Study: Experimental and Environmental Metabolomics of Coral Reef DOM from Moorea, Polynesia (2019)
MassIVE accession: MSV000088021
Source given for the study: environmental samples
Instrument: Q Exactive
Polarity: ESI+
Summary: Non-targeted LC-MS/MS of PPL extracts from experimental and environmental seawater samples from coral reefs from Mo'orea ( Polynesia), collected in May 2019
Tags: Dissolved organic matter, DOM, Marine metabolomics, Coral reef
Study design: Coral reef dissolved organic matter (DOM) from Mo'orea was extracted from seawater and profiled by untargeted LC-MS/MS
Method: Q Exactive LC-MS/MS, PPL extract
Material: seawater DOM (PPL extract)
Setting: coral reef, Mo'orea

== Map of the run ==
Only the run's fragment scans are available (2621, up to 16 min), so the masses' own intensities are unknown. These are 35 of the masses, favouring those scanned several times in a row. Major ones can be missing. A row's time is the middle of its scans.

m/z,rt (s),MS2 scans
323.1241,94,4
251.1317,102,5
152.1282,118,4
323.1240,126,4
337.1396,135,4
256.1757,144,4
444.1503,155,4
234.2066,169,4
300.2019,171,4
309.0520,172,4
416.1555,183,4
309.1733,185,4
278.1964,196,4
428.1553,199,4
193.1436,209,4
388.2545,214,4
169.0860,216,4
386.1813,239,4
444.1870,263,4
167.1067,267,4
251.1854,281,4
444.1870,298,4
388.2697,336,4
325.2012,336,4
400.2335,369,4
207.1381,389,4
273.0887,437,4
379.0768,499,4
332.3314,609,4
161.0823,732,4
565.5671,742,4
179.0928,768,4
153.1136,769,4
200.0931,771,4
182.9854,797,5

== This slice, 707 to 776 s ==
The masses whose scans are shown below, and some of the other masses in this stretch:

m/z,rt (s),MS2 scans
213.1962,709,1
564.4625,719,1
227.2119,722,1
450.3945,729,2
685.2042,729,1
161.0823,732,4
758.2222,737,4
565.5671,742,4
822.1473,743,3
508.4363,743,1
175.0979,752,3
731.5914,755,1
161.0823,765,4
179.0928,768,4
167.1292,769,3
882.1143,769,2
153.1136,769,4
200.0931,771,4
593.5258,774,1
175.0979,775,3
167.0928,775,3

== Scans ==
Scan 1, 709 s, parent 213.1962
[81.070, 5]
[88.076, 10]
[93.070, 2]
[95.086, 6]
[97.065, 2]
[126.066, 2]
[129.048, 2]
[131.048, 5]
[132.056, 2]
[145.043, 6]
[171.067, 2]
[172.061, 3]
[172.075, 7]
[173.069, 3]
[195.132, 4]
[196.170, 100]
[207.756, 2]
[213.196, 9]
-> Composition C12H25N2O+; not identified further.
Peaks: 81.070: C6H9+ loss of C6H16N2O; 88.076: C4H10NO+ loss of C8H15N; 95.086: C7H11+ loss of C5H14N2O; 196.170: C12H22NO+ loss of NH3; 213.196: precursor

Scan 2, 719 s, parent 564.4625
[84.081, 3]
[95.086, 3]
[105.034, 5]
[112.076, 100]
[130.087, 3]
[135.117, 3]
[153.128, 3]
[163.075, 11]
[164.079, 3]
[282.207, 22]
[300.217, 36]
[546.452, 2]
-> Composition C34H62NO5+; not identified further.
Peaks: 105.034: C7H5O+; 112.076: C6H10NO+; 163.075: C10H11O2+; 282.207: C16H28NO3+; 300.217: C16H30NO4+

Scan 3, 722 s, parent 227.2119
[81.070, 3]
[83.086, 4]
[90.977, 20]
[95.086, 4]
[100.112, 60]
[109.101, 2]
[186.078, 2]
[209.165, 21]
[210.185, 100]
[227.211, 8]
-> Composition C13H27N2O+; not identified further.
Peaks: 95.086: C7H11+ loss of C6H16N2O; 100.112: C6H14N+ loss of C7H13NO; 210.185: C13H24NO+ loss of NH3; 227.211: precursor

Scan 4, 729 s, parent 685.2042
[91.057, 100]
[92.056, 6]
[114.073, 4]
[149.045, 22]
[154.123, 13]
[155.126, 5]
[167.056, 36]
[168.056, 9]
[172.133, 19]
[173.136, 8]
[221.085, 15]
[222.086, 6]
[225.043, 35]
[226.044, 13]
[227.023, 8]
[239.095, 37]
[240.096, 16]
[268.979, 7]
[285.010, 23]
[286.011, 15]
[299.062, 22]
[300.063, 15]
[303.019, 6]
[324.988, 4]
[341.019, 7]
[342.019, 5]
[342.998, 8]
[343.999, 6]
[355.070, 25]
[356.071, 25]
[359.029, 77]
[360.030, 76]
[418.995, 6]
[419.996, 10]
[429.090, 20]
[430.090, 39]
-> By mass alone: 172.133 C9H18NO2+, 168.056 C10H6N3+, 154.123 C9H16NO+, 149.045 C5H9O5+. Formula: undetermined. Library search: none.

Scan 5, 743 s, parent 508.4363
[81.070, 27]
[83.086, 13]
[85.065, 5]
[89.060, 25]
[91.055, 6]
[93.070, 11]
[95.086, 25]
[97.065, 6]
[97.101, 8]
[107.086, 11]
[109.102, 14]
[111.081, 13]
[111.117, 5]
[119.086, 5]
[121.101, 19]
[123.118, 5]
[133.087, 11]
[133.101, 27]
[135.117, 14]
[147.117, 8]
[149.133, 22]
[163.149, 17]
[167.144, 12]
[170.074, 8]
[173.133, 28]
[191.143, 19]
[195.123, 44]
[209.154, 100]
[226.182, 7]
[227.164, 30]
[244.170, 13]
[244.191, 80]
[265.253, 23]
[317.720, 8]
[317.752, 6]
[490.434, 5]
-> Ion formula probably C31H58NO4+.
Peaks: 81.070: C6H9+; 83.086: C6H11+; 85.065: C5H9O+; 91.055: C7H7+; 93.070: C7H9+; 95.086: C7H11+; 97.065: C6H9O+; 97.101: C7H13+; 107.086: C8H11+; 109.102: C8H13+; 111.081: C7H11O+; 111.117: C8H15+; 119.086: C9H11+; 121.101: C9H13+; 123.118: C9H15+; 133.101: C10H13+; 135.117: C10H15+; 147.117: C11H15+; 149.133: C11H17+; 163.149: C12H19+; 167.144: C11H19O+; 173.133: C13H17+; 191.143: C13H19O+; 209.154: C13H21O2+; 227.164: C13H23O3+; 244.170: C16H22NO+; 244.191: C13H26NO3+; 265.253: C18H33O+

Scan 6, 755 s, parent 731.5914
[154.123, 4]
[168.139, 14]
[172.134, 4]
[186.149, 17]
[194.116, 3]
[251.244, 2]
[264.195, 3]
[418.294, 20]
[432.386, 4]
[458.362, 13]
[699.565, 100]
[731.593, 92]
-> Neutral losses: CH4O to 699.565. By mass alone: 168.139 C10H18NO+. Formula: undetermined. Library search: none.

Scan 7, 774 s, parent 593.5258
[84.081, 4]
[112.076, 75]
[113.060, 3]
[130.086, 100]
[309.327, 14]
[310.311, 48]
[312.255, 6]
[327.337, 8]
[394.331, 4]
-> The ion is best explained as C36H69N2O4+.
Peaks: 112.076: C6H10NO+; 130.086: C6H12NO2+; 309.327: C20H41N2+; 310.311: C20H40NO+; 327.337: C20H43N2O+; 394.331: C24H44NO3+ loss of C12H25NO

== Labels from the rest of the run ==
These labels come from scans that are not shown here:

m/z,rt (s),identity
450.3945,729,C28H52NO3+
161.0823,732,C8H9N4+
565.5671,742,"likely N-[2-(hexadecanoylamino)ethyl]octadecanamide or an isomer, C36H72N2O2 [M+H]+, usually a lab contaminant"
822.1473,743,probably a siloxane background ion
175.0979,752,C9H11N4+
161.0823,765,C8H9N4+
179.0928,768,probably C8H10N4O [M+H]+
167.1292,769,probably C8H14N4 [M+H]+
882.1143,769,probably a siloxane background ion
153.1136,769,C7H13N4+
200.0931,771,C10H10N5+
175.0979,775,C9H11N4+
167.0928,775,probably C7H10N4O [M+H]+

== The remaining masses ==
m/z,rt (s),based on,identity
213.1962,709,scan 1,C12H25N2O+
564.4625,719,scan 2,C34H62NO5+
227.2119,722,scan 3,C13H27N2O+
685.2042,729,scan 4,not assigned
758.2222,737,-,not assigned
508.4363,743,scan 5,tentatively C31H58NO4+
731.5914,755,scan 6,not assigned
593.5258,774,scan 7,C36H69N2O4+